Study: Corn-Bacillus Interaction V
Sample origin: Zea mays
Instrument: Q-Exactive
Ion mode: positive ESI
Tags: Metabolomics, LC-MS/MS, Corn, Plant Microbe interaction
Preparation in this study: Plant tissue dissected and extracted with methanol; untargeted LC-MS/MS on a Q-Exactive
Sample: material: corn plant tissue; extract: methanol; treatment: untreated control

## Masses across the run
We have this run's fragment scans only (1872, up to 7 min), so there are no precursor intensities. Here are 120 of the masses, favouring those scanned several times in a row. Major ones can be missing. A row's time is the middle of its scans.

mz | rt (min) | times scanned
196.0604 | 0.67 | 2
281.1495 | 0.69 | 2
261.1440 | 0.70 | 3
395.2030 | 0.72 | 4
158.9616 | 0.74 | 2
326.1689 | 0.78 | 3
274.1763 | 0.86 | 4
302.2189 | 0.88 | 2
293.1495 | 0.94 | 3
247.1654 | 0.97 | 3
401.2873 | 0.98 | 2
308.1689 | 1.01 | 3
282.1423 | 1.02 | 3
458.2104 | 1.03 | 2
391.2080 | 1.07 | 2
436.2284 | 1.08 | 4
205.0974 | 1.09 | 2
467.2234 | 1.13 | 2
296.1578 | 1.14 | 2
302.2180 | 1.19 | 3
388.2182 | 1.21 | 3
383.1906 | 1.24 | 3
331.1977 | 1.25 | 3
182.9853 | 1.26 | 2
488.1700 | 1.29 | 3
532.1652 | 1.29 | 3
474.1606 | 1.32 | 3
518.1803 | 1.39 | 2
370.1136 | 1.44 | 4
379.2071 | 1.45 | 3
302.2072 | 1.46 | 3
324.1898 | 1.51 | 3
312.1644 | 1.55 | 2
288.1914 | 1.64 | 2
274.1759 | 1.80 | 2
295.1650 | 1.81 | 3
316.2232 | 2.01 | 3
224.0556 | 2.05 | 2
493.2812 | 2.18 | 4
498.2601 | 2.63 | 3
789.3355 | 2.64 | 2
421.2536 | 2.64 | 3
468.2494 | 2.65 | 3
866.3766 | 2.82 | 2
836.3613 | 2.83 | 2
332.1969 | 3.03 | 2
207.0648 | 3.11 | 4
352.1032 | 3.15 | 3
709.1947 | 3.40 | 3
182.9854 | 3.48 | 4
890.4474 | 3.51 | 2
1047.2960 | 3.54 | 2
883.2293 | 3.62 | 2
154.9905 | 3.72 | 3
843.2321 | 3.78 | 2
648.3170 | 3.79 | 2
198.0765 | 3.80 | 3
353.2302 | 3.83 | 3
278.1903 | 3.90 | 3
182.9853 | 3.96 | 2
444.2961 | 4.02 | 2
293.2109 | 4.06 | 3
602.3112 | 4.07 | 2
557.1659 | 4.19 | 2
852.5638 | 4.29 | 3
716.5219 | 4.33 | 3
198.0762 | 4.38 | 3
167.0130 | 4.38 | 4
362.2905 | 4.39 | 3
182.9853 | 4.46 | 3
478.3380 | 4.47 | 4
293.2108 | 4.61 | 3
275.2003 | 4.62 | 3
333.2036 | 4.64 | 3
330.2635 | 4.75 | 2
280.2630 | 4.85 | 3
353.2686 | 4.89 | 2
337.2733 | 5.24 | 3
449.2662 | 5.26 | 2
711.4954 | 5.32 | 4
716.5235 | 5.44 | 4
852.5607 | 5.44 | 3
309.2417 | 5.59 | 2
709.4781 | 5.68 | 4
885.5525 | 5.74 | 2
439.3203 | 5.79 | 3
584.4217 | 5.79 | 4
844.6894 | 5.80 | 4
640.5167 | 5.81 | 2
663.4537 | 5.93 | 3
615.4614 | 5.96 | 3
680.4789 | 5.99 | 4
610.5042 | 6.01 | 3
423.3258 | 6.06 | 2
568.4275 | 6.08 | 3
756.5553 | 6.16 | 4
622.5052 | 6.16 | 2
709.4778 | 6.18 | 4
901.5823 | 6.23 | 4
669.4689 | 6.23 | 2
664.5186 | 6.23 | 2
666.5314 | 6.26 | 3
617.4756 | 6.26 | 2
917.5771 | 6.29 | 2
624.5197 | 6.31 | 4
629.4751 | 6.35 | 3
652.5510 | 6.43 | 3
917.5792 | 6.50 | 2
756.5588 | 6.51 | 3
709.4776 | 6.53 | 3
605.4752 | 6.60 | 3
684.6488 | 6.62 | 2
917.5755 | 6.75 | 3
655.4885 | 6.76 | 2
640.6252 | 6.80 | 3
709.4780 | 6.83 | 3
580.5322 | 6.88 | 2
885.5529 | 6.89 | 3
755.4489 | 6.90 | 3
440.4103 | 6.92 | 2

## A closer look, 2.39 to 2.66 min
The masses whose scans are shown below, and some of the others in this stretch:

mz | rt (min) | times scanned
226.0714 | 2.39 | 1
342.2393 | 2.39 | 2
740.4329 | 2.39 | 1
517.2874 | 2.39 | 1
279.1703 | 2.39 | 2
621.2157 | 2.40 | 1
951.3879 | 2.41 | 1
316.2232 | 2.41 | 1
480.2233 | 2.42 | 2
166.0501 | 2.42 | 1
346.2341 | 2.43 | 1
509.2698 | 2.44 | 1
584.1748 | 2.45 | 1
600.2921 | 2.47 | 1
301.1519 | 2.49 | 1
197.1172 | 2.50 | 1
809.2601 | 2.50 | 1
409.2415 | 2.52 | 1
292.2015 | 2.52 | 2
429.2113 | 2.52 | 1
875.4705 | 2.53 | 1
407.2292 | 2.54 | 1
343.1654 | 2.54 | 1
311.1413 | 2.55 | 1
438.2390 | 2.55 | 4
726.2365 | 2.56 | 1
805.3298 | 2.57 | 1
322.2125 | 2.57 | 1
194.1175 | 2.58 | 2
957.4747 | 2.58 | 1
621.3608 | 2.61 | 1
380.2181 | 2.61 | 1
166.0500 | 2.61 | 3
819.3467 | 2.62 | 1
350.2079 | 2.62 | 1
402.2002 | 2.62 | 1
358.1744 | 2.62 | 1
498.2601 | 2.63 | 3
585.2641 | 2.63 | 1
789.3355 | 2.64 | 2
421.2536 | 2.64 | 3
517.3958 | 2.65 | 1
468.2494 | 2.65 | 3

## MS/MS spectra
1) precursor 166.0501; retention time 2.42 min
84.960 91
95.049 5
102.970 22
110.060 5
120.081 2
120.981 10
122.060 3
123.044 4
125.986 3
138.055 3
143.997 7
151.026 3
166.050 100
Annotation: The ion is C8H8NO3+. Possibly formed in the source. Some main peaks are unassigned, so the spectrum may be mixed.

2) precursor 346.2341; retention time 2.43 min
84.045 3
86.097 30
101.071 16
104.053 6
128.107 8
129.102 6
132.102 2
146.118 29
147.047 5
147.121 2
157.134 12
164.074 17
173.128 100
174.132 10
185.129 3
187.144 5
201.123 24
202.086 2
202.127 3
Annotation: C16H32N3O5+; most likely C16H31N3O5 as [M+H]+. No structure assigned.
Fragment ions:
  86.097: C5H12N+
  101.071: C4H9N2O+
  128.107: C7H14NO+
  129.102: C6H13N2O+
  146.118: C7H16NO2+
  157.134: C8H17N2O+ (C8H15NO4 lost)
  173.128: C8H17N2O2+ (C8H15NO3 lost)
  187.144: C9H19N2O2+ (C7H13NO3 lost)
  201.123: C9H17N2O3+ (C7H15NO2 lost)

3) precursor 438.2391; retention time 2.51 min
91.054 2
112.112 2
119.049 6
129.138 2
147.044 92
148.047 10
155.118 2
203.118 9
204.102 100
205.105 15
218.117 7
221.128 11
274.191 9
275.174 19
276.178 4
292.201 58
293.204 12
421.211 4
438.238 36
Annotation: Dicoumaroyl Spermidine, C25H31N3O4, [M+H]+, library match (level 2). SMILES O=C(C=Cc1ccc(O)cc1)NCCCCNCCCNC(=O)C=Cc1ccc(O)cc1 Stereochemistry is not determined.
Fragment ions:
  119.049: C8H7O+ from *C=Cc1ccc(O)cc1
  129.138: C7H17N2+
  147.044: C9H7O2+ coumaroyl acylium
  203.118: C12H15N2O+
  204.102: C12H14NO2+ from *CCCNC(=O)C=Cc1ccc(O)cc1
  221.128: C12H17N2O2+ from *NCCCNC(=O)C=Cc1ccc(O)cc1
  274.191: C16H24N3O+ (C9H8O3 lost)
  275.174: C16H23N2O2+ (C9H9NO2 lost)
  292.201: C16H26N3O2+ (C9H6O2 lost)
  421.211: C25H29N2O4+ (NH3 lost)
  438.238: precursor

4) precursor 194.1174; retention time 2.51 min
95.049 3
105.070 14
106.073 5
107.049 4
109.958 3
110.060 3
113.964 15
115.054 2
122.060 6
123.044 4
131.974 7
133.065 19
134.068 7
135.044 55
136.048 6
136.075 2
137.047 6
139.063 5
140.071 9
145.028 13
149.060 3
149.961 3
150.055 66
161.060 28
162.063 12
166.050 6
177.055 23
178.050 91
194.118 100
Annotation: Tentative composition C11H16NO2+.

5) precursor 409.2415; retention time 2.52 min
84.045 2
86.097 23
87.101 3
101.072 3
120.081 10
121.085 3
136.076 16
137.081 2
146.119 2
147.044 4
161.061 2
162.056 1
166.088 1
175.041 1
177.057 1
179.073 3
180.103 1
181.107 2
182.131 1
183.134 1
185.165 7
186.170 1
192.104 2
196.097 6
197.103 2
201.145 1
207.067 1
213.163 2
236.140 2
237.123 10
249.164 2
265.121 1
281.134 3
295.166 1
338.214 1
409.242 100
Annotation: Tentative composition C18H34N4NaO5+. This ion alone may not settle the call.
Fragment ions:
  84.045: C4H6NO+
  86.097: C5H12N+
  120.081: C8H10N+
  136.076: C8H10NO+
  147.044: C9H7O2+
  179.073: C13H9N+•
  185.165: C10H21N2O+
  196.097: C10H14NO3+
  213.163: C16H21+
  237.123: C12H17N2O3+
  295.166: C15H23N2O4+
  409.242: precursor

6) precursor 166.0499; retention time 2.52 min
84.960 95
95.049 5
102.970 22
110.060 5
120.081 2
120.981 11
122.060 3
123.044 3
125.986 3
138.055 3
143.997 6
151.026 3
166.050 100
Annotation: Probably not a sample metabolite as such: calcium adduct ion, CaC2H12N3O3+.

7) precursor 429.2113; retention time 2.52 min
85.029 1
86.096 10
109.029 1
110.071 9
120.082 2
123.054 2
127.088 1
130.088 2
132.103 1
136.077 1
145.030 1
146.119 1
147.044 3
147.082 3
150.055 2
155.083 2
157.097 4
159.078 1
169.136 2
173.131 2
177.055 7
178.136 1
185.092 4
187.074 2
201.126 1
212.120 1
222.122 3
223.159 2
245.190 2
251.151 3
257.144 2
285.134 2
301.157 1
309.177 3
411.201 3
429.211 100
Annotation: Losses from the precursor: H2O to 411.201. Low-mass fragments fit 109.029 C6H5O2+, 86.096 C5H12N+, 85.029 C4H5O2+. Often a marker: 86.096 (leucine or isoleucine immonium); isomers are possible. No confident formula. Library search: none.

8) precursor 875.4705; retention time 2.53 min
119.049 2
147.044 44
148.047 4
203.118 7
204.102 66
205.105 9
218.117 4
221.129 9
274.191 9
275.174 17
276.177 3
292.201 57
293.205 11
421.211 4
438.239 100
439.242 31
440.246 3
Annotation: Comes out with scan 3, and together they fit one molecule, C25H31N3O4, as [M+H]+ there and [2M+H]+ here. So this ion is probably C50H63N6O8+.
Fragment ions:
  147.044: C9H7O2+
  203.118: C12H15N2O+
  204.102: C12H14NO2+
  218.117: C13H16NO2+
  221.129: C12H17N2O2+
  274.191: C16H24N3O+
  292.201: C16H26N3O2+
  438.239: C25H32N3O4+

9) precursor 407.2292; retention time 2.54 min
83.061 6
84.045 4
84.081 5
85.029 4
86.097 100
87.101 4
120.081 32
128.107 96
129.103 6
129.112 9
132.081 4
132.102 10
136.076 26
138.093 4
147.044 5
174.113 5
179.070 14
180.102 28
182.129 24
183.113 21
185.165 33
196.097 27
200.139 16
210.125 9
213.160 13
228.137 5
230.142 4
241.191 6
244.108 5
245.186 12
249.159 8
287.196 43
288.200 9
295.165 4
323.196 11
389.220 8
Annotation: Tentative composition C20H31N4O5+.
Fragment ions:
  83.061: C4H7N2+
  84.045: C4H6NO+
  84.081: C5H10N+
  86.097: C5H12N+
  120.081: C8H10N+
  128.107: C7H14NO+
  129.103: C6H13N2O+
  132.081: C9H10N+
  132.102: C6H14NO2+
  136.076: C8H10NO+
  147.044: C9H7O2+
  174.113: C8H16NO3+
  179.070: C10H11O3+
  180.102: C10H14NO2+
  182.129: C9H16N3O+
  183.113: C9H15N2O2+
  185.165: C10H21N2O+
  196.097: C10H14NO3+
  200.139: C9H18N3O2+
  213.160: C11H21N2O2+ (C9H10N2O3 lost)
  228.137: C15H18NO+ (C5H13N3O4 lost)
  241.191: C13H25N2O2+ (C7H6N2O3 lost)
  244.108: C13H14N3O2+ (C7H17NO3 lost)
  245.186: C12H25N2O3+ (C8H6N2O2 lost)
  249.159: C14H21N2O2+ (C6H10N2O3 lost)
  287.196: C14H27N2O4+ (C6H4N2O lost)
  295.165: C15H23N2O4+ (C5H8N2O lost)
  323.196: C17H27N2O4+ (C3H4N2O lost)
  389.220: C20H29N4O4+ (H2O lost)

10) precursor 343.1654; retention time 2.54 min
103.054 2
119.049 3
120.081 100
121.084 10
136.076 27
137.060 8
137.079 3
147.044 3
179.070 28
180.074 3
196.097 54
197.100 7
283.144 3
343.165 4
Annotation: C19H23N2O4+; most likely C19H22N2O4 as [M+H]+. No structure assigned.
Fragment ions:
  120.081: C8H10N+
  136.076: C8H10NO+
  137.060: C8H9O2+
  179.070: C10H11O3+ (C9H12N2O lost)
  196.097: C10H14NO3+ (C9H9NO lost)
  343.165: precursor
Possible structures for C19H22N2O4 [M+H]+ (probability):
  0.19 COC(=O)C(Cc1ccc(O)cc1)NC(=O)C(N)Cc1ccccc1 (in silico)
  0.81 none of these

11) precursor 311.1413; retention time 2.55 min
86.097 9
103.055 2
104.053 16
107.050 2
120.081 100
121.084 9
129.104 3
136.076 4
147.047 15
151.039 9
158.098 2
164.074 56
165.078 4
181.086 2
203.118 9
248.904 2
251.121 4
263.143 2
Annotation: Likely COC(=O)C(CCSC)NC(=O)C(N)Cc1ccccc1 or a close isomer (C15H22N2O3S, [M+H]+). Class: Carboxylic acids and derivatives.
Fragment ions:
  86.097: C5H12N+
  104.053: C4H10NS+
  120.081: C8H10N+ (C7H13NO3S lost)
  147.047: C6H11O2S+ (C9H12N2O lost)
  151.039: C8H7O3+ (C7H16N2S lost)
  164.074: C6H14NO2S+ (C9H9NO lost)
  203.118: C12H15N2O+ (C3H8O2S lost)

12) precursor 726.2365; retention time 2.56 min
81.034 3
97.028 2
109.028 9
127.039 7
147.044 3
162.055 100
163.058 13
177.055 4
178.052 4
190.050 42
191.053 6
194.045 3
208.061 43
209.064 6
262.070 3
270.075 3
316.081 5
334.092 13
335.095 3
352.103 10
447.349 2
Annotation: Formula candidates: C40H40NO10S+, score 0.24. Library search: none.

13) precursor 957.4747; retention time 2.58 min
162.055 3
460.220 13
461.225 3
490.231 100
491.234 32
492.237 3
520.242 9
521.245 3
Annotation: [2M+Na]+ of C26H33N3O5; a weak lead is COc1cc(C=CC(=O)NCCCCN(CCCN)C(=O)C=Cc2ccc(O)cc2)ccc1O or something close to it. Class: Cinnamic acids and derivatives. This ion alone may not settle the call.

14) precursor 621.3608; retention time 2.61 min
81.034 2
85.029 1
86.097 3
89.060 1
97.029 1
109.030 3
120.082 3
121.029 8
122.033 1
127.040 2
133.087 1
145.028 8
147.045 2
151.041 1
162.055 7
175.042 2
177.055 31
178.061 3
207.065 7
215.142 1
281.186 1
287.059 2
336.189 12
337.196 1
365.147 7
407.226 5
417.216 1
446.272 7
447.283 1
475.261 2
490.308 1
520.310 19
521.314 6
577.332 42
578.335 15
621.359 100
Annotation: Low-mass fragments fit 86.097 C5H12N+, 81.034 C5H5O+. No confident formula. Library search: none.

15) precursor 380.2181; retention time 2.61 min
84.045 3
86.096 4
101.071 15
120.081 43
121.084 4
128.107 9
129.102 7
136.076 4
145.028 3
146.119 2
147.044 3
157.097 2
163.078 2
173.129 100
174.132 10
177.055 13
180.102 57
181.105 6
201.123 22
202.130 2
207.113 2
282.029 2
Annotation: C19H30N3O5+; most likely C19H29N3O5 as [M+H]+. No structure assigned.
Fragment ions:
  86.096: C5H12N+
  101.071: C4H9N2O+
  120.081: C8H10N+
  128.107: C7H14NO+
  129.102: C6H13N2O+
  136.076: C8H10NO+
  173.129: C8H17N2O2+
  177.055: C10H9O3+
  180.102: C10H14NO2+
  201.123: C9H17N2O3+ (C10H13NO2 lost)

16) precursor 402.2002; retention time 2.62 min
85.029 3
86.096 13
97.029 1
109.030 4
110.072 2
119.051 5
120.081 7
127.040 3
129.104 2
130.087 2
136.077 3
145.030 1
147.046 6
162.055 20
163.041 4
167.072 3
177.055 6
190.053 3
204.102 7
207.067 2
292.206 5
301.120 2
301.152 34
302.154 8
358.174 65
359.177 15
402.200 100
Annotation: Comes out with scan 15, and together they fit one molecule, C19H29N3O5, as [M+H]+ there and [M+Na]+ here. So this ion is probably C19H29N3NaO5+.
Fragment ions:
  85.029: C4H5O2+
  86.096: C5H12N+
  120.081: C8H10N+
  162.055: C9H8NO2+
  177.055: C10H9O3+
  204.102: C12H14NO2+ (C7H15N2NaO3 lost)
  301.152: C15H22N2NaO3+ (C4H7NO2 lost)
  358.174: C17H25N3NaO4+ (C2H4O lost)
  402.200: precursor

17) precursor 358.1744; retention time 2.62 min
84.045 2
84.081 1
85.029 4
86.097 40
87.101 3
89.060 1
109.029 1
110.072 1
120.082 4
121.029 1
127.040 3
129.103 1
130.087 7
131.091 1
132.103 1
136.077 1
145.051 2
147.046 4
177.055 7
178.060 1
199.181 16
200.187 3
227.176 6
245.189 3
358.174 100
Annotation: Low-mass fragments fit 130.087 C6H12NO2+, 86.097 C5H12N+, 85.029 C4H5O2+. Often a marker: 86.097 (leucine or isoleucine immonium); isomers are possible. No confident formula. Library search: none.

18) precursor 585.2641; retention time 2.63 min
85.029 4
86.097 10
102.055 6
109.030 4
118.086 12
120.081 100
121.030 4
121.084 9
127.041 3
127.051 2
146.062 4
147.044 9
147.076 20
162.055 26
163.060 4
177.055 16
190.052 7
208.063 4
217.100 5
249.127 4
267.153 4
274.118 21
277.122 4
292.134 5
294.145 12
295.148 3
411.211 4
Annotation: Tentative composition C27H41N2O12+. This ion alone may not settle the call.
Fragment ions:
  86.097: C5H12N+
  102.055: C4H8NO2+
  118.086: C5H12NO2+
  120.081: C8H10N+
  147.044: C9H7O2+
  147.076: C5H11N2O3+
  162.055: C9H8NO2+
  177.055: C10H9O3+
  217.100: C17H13+
  249.127: C18H17O+
  277.122: C19H17O2+
  292.134: C19H18NO2+
  294.145: C16H22O5+•

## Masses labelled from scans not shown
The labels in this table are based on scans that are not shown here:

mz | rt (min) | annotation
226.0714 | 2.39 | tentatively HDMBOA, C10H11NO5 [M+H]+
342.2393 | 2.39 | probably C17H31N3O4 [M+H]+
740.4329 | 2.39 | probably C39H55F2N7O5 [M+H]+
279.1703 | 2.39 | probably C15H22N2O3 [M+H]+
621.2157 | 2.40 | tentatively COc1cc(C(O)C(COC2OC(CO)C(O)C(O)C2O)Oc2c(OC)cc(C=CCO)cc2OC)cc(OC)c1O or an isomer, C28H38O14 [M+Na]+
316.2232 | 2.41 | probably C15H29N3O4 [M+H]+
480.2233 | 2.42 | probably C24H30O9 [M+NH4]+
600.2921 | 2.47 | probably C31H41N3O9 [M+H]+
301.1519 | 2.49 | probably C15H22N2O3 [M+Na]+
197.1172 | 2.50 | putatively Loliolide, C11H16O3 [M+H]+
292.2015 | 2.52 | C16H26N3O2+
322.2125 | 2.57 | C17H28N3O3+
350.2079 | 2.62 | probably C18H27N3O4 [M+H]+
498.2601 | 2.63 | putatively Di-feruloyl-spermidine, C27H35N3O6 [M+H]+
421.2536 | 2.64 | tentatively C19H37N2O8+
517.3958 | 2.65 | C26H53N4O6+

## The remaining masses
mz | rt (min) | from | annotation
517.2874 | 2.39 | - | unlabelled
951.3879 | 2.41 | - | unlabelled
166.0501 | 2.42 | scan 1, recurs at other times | probably C8H8NO3+ (the spectrum may be mixed) (perhaps background, or a peak's tail)
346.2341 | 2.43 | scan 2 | probably C16H31N3O5 [M+H]+
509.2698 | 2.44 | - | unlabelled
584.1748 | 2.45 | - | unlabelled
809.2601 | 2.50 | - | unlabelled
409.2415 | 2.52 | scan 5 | tentatively C18H34N4NaO5+
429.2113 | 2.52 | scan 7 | unlabelled
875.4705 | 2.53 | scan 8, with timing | probably [2M+H]+ of the molecule that gives 438.2390 (putatively Dicoumaroyl Spermidine)
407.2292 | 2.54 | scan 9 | tentatively C20H31N4O5+
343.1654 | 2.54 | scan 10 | probably C19H22N2O4 [M+H]+
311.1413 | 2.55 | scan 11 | likely COC(=O)C(CCSC)NC(=O)C(N)Cc1ccccc1 or an isomer, C15H22N2O3S [M+H]+
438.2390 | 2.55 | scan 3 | putatively Dicoumaroyl Spermidine, C25H31N3O4 [M+H]+
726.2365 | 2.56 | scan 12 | unlabelled
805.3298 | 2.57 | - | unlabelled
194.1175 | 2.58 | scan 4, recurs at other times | tentatively C11H16NO2+ (perhaps background, or a peak's tail)
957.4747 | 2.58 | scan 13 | tentatively COc1cc(C=CC(=O)NCCCCN(CCCN)C(=O)C=Cc2ccc(O)cc2)ccc1O or an isomer, C26H33N3O5 [2M+Na]+
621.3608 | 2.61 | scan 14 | unlabelled
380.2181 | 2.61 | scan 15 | probably C19H29N3O5 [M+H]+
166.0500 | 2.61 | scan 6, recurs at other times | probably a calcium adduct ion (perhaps background, or a peak's tail)
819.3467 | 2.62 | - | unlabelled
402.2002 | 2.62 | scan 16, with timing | probably [M+Na]+ of the molecule that gives 380.2181 (C19H29N3O5)
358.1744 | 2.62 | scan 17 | unlabelled
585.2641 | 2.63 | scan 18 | tentatively C27H41N2O12+
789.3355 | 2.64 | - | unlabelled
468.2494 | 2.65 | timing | probably [M+H]+ of the molecule that gives 957.4747 (C26H33N3O5)

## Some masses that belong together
- At 2.55 min, 2 masses probably come from one molecule, putatively Dicoumaroyl Spermidine (C25H31N3O4): 438.2390 [M+H]+ and 875.4705 [2M+H]+.
- At 2.58 min, 2 masses probably come from one molecule, tentatively COc1cc(C=CC(=O)NCCCCN(CCCN)C(=O)C=Cc2ccc(O)cc2)ccc1O or an isomer (C26H33N3O5): 957.4747 [2M+Na]+ and 468.2494 [M+H]+.
- At 2.61 min, 2 masses probably come from one molecule, C19H29N3O5: 380.2181 [M+H]+ and 402.2002 [M+Na]+.